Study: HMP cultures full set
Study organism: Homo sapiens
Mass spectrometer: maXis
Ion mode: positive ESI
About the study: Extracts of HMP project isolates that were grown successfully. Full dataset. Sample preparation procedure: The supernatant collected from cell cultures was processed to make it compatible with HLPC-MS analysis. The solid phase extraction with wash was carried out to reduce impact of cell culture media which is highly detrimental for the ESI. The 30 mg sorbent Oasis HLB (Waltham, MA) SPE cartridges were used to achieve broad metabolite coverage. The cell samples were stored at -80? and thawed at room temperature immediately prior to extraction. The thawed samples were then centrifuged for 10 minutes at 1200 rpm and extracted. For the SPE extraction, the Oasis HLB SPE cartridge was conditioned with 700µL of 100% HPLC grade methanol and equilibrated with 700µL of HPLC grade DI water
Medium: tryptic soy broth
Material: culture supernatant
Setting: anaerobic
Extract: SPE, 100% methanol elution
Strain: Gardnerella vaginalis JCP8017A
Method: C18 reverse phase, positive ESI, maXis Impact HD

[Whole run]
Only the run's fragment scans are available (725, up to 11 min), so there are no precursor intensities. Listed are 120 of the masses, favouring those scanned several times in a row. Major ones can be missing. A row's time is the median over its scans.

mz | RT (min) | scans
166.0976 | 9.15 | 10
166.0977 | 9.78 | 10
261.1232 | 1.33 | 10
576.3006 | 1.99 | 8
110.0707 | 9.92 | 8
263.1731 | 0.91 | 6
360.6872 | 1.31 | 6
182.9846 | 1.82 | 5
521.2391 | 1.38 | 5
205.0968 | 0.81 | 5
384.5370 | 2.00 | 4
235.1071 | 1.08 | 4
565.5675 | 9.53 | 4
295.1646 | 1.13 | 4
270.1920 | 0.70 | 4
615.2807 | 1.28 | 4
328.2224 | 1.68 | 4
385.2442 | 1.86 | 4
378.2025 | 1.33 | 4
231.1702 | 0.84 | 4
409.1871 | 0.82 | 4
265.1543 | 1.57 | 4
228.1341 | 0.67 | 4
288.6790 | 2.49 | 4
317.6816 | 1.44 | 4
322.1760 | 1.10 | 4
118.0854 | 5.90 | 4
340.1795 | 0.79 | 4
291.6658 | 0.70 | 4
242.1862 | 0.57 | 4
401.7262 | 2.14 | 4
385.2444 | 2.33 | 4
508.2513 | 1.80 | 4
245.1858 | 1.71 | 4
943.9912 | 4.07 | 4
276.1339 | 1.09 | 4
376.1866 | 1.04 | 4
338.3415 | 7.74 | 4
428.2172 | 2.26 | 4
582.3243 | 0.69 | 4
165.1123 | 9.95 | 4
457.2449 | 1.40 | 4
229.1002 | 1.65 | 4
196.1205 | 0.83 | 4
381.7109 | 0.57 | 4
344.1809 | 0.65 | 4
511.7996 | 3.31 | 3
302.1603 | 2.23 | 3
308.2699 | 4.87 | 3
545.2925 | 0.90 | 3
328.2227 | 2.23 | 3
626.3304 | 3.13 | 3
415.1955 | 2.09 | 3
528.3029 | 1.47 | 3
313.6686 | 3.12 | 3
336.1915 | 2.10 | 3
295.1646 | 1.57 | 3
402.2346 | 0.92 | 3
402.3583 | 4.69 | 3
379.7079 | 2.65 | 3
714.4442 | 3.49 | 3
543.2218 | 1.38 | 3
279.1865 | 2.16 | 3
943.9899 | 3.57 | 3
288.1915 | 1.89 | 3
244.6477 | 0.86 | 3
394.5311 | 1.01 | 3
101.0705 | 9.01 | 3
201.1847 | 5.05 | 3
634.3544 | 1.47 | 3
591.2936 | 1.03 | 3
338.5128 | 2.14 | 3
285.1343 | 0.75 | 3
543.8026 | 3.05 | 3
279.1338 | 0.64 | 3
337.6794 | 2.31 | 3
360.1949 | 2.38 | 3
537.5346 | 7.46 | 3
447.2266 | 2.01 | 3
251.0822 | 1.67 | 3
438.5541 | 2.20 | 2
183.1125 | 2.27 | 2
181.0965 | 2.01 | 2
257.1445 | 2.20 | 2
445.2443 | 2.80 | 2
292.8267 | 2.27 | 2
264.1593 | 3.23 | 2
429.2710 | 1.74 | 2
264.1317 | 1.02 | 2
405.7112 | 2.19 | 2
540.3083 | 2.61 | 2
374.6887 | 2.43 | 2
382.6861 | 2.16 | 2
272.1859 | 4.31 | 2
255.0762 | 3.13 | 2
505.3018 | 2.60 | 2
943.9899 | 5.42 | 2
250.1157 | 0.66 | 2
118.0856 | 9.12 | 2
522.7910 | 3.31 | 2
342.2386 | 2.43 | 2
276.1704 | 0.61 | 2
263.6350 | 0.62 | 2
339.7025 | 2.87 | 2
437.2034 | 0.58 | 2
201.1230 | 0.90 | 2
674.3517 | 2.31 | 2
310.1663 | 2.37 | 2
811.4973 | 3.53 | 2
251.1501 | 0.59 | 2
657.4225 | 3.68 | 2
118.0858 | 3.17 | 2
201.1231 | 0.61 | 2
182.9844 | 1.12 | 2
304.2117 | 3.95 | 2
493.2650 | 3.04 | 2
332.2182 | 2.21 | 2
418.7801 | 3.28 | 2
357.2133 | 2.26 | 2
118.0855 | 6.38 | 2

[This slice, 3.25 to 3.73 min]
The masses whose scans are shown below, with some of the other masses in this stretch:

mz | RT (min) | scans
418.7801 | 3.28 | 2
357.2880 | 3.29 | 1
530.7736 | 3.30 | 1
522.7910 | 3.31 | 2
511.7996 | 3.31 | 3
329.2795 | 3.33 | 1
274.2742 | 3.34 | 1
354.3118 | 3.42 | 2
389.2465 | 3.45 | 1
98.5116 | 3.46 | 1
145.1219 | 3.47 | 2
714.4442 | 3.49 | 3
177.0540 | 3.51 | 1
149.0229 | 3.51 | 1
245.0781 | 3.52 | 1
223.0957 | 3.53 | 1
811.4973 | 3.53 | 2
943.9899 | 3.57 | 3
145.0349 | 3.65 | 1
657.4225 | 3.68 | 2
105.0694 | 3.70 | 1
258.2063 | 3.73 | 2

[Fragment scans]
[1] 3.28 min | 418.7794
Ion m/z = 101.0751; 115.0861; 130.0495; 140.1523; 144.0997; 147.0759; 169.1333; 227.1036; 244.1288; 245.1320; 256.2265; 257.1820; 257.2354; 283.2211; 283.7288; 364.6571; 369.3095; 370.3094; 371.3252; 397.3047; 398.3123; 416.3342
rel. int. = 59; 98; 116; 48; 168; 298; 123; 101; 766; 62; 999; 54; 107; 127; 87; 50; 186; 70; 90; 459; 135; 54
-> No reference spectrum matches. No confident formula. Small ions: 130.0495 C5H8NO3+, 115.0861 C5H11N2O+.

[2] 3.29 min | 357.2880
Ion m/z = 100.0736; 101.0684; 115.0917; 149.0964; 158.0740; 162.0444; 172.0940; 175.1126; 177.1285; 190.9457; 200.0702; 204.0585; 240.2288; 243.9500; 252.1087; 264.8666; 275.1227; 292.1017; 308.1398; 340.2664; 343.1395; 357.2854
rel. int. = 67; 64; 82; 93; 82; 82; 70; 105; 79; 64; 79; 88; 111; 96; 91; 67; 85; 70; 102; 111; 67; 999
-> Tentative composition C18H37N4O3+. This scan alone may not settle the call.

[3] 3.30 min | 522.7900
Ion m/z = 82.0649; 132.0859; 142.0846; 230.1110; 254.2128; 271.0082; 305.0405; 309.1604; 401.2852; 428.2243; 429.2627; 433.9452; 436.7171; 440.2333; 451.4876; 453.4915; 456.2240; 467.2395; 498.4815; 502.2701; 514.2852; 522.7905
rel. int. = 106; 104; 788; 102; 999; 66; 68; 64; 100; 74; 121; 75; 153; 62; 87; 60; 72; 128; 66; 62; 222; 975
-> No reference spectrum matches. No confident formula. Small ions: 82.0649 C5H8N+.

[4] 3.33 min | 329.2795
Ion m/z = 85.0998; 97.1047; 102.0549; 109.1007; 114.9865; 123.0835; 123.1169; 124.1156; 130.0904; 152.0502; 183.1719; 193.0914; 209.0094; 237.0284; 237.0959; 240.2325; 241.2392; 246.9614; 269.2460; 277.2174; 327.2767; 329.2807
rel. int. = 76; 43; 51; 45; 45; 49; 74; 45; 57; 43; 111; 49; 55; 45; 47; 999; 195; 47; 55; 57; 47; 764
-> Likely formula C18H36N2O3 ([M+H]+, ion C18H37N2O3+). Confidence 0.81.
Fragment ions:
  85.0998: C6H13+
  102.0549: C4H8NO2+
  109.1007: C8H13+
  123.1169: C9H15+
  240.2325: C15H30NO+
  269.2460: C17H33O2+
Chance of each structure for C18H36N2O3 [M+H]+:
  [3-(dodecanoylamino)propyl-dimethylazaniumyl]formate, CCCCCCCCCCCC(=O)NCCC[N+](C)(C)C(=O)[O-], p=21%
  none of these, p=79%

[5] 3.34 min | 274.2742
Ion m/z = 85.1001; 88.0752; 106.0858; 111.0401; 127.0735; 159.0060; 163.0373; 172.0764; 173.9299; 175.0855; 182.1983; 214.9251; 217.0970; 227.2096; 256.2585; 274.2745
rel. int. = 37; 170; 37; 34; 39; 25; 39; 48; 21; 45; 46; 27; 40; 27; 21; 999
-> The ion is C16H36NO2+.

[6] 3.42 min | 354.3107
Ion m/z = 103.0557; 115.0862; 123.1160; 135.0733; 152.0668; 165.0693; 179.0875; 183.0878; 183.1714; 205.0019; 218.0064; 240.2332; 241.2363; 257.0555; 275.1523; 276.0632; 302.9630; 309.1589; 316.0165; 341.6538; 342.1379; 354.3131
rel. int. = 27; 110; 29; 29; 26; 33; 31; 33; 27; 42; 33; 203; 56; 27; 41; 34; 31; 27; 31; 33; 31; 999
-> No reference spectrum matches. No confident formula. Small ions: 123.1160 C9H15+, 115.0862 C5H11N2O+.

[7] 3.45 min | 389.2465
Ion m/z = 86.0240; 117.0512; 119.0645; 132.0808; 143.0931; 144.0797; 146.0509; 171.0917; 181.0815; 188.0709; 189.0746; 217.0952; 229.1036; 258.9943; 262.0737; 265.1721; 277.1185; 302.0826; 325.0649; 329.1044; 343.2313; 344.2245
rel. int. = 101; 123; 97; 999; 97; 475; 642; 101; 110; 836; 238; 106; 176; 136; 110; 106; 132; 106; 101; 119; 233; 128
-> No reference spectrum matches. No confident formula. Losses from the precursor: CH3NO to 344.2245. Small ions: 144.0797 C10H10N+, 132.0808 C9H10N+, 86.0240 C3H4NO2+.

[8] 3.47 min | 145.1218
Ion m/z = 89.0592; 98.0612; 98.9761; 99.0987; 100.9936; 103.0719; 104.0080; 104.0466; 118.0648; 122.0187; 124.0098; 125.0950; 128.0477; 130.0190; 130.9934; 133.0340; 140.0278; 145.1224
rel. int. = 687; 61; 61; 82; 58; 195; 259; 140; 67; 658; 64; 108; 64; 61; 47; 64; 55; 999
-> The ion is C8H17O2+. This scan alone may not settle the call.

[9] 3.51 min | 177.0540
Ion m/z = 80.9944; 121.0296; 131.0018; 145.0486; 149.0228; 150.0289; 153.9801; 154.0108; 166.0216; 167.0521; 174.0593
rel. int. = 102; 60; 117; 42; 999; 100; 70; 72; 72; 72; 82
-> Likely formula C10H8O3 ([M+H]+, ion C10H9O3+). Confidence 0.79.
Fragment ions:
  149.0228: C8H5O3+
Chance of each structure:
  Monoethyl phthalate, CCOC(=O)c1ccccc1C(=O)O as [M+H-H2O]+, p=16%
  spiro[1,3-benzodioxine-2,1'-cyclopropane]-4-one, O=C1OC2(CC2)Oc2ccccc21 as [M+H]+, p=8%
  phenoxymethyl prop-2-ynoate, C#CC(=O)OCOc1ccccc1 as [M+H]+, p=4%
  none of these, p=72%

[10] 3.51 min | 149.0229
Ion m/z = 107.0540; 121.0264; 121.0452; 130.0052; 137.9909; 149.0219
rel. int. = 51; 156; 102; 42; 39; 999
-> The ion is C8H5O3+. This scan alone may not settle the call.

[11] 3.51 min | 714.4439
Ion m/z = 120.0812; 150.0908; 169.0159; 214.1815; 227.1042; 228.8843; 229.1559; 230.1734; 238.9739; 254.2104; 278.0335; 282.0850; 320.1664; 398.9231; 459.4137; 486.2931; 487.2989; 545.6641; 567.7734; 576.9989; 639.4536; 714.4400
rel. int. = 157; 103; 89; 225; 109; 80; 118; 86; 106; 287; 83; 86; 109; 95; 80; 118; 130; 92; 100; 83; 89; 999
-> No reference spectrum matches. No confident formula. Small ions: 120.0812 C8H10N+. Often a marker: 120.0812 (phenylalanine immonium); isomers are possible.

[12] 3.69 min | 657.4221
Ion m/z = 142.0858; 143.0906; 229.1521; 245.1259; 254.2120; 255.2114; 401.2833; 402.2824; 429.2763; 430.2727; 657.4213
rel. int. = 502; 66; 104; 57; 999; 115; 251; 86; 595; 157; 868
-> Tentative composition C36H57N4O7+. Confidence 0.57.
Fragment ions:
  142.0858: C7H12NO2+
  229.1521: C11H21N2O3+
  245.1259: C14H17N2O2+
  254.2120: C15H28NO2+
  255.2114: C19H27+
  401.2833: C29H37O+
  402.2824: C21H40NO6+
  430.2727: C26H38O5+•
  657.4213: precursor

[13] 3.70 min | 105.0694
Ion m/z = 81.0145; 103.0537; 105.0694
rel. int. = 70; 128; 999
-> The ion is C8H9+. This scan alone may not settle the call.

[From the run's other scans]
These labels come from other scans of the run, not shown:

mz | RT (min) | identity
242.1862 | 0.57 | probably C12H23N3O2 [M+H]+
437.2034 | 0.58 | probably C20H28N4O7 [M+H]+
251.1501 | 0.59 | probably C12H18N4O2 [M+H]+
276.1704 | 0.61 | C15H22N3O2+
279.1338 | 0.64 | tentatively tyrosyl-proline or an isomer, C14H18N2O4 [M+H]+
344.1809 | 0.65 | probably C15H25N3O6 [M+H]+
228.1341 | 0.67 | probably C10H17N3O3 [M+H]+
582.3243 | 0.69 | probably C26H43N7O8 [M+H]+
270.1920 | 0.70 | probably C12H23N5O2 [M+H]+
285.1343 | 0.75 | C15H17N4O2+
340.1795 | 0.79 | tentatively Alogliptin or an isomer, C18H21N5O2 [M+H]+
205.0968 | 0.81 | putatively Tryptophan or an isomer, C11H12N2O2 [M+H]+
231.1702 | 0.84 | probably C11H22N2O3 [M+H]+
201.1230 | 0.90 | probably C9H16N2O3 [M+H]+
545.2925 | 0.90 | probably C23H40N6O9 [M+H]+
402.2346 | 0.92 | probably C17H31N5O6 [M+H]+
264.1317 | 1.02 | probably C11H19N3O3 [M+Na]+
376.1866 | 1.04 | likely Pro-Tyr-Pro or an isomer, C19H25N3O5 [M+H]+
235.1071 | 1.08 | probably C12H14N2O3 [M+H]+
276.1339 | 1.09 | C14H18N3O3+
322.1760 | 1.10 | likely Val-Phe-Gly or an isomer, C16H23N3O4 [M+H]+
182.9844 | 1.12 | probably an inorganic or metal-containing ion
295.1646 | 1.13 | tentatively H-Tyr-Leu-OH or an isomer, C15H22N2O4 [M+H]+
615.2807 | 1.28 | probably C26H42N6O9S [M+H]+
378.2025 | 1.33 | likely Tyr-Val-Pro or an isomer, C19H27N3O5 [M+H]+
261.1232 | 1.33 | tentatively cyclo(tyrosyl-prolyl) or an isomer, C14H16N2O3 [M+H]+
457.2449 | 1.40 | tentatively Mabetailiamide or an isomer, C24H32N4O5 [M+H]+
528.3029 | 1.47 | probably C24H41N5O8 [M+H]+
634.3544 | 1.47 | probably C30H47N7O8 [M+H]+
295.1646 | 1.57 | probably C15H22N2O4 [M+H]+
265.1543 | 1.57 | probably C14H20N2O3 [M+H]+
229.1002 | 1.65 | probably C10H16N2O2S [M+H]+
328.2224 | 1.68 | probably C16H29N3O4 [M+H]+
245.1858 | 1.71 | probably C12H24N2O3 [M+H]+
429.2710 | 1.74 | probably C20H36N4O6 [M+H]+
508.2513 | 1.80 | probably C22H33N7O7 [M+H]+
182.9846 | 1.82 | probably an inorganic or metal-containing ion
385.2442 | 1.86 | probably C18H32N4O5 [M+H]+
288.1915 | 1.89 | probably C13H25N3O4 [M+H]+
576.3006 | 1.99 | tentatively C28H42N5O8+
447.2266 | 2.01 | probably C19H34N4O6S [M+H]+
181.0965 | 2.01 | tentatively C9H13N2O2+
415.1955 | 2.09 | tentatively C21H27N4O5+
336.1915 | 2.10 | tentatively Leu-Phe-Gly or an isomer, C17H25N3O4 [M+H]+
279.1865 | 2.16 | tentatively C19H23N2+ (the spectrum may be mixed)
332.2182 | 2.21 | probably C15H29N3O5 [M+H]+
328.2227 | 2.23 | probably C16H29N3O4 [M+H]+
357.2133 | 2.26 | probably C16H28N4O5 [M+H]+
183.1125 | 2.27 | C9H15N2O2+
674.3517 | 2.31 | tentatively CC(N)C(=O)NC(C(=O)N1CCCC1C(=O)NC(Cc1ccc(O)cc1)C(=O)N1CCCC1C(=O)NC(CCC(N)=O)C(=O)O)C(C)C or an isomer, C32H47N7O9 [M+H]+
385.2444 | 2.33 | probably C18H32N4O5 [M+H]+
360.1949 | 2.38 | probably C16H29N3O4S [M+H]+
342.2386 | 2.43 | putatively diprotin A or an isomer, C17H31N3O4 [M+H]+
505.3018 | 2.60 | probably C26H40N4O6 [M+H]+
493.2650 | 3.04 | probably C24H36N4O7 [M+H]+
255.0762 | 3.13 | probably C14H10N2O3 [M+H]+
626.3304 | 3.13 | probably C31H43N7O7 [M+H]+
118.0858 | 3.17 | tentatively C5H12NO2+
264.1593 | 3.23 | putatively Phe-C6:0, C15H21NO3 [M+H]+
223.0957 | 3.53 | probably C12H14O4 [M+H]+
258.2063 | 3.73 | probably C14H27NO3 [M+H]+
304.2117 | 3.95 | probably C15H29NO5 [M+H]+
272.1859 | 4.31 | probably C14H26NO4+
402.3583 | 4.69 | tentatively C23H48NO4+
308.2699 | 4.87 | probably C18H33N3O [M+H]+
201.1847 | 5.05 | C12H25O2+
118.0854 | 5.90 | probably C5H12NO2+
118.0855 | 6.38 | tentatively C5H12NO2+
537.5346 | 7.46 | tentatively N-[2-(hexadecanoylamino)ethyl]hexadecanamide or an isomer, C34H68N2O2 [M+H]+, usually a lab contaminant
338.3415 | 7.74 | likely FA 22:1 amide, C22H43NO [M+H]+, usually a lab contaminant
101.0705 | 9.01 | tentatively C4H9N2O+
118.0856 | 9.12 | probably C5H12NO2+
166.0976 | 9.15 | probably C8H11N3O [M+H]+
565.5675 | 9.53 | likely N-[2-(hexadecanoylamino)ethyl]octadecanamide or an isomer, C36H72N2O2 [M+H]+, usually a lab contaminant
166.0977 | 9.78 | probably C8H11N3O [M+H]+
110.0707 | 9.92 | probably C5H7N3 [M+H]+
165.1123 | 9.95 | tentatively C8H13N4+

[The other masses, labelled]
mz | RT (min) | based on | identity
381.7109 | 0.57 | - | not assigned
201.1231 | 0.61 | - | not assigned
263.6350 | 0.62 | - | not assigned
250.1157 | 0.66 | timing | probably [M+Na]+ of the molecule that gives 228.1341 (C10H17N3O3)
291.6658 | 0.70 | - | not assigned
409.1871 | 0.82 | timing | probably [2M+H]+ of the molecule that gives 205.0968 (putatively Tryptophan or an isomer)
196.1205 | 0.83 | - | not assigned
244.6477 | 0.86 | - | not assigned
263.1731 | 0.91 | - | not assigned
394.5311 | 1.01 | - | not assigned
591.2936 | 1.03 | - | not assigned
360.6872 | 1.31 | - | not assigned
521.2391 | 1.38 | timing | probably [2M+H]+ of the molecule that gives 261.1232 (tentatively cyclo(tyrosyl-prolyl) or an isomer)
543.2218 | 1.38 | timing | probably [2M+Na]+ of the molecule that gives 261.1232 (tentatively cyclo(tyrosyl-prolyl) or an isomer)
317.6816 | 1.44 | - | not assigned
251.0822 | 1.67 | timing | probably [M+Na]+ of the molecule that gives 229.1002 (C10H16N2O2S)
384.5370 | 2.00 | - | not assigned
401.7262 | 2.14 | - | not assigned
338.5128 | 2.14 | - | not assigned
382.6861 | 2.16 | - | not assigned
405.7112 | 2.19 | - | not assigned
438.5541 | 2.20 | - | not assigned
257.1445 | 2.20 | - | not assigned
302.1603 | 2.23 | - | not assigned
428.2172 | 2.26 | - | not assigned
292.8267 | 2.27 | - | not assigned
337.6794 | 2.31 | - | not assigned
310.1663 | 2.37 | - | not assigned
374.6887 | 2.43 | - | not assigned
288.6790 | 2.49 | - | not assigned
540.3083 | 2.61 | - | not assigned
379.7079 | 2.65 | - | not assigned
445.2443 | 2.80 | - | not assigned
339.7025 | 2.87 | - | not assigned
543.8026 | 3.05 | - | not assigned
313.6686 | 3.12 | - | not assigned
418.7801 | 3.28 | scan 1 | not assigned
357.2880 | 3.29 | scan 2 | tentatively C18H37N4O3+
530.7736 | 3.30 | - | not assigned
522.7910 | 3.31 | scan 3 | not assigned
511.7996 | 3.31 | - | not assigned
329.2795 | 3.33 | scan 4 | probably C18H36N2O3 [M+H]+
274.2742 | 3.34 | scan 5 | probably C16H36NO2+
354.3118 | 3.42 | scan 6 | not assigned
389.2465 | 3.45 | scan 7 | not assigned
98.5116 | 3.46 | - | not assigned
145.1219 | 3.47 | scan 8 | probably C8H17O2+
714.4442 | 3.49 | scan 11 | not assigned
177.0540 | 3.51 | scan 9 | probably C10H8O3 [M+H]+
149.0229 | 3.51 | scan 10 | probably C8H5O3+
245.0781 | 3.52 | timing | probably [M+Na]+ of the molecule that gives 223.0957 (C12H14O4)
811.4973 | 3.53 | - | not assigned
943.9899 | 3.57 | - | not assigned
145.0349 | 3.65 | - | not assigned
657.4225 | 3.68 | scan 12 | tentatively C36H57N4O7+
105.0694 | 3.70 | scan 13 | probably C8H9+
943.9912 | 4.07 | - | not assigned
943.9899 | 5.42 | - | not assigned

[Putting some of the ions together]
- At 0.67 min, 2 masses probably come from one molecule, C10H17N3O3: 228.1341 [M+H]+ and 250.1157 [M+Na]+.
- At 0.81 min, 2 masses probably come from one molecule, putatively Tryptophan or an isomer (C11H12N2O2): 205.0968 [M+H]+ and 409.1871 [2M+H]+.
- At 1.33 min, 3 masses probably come from one molecule, tentatively cyclo(tyrosyl-prolyl) or an isomer (C14H16N2O3): 261.1232 [M+H]+, 521.2391 [2M+H]+ and 543.2218 [2M+Na]+.
- At 1.65 min, 2 masses probably come from one molecule, C10H16N2O2S: 229.1002 [M+H]+ and 251.0822 [M+Na]+.
- At 3.53 min, 2 masses probably come from one molecule, C12H14O4: 223.0957 [M+H]+ and 245.0781 [M+Na]+.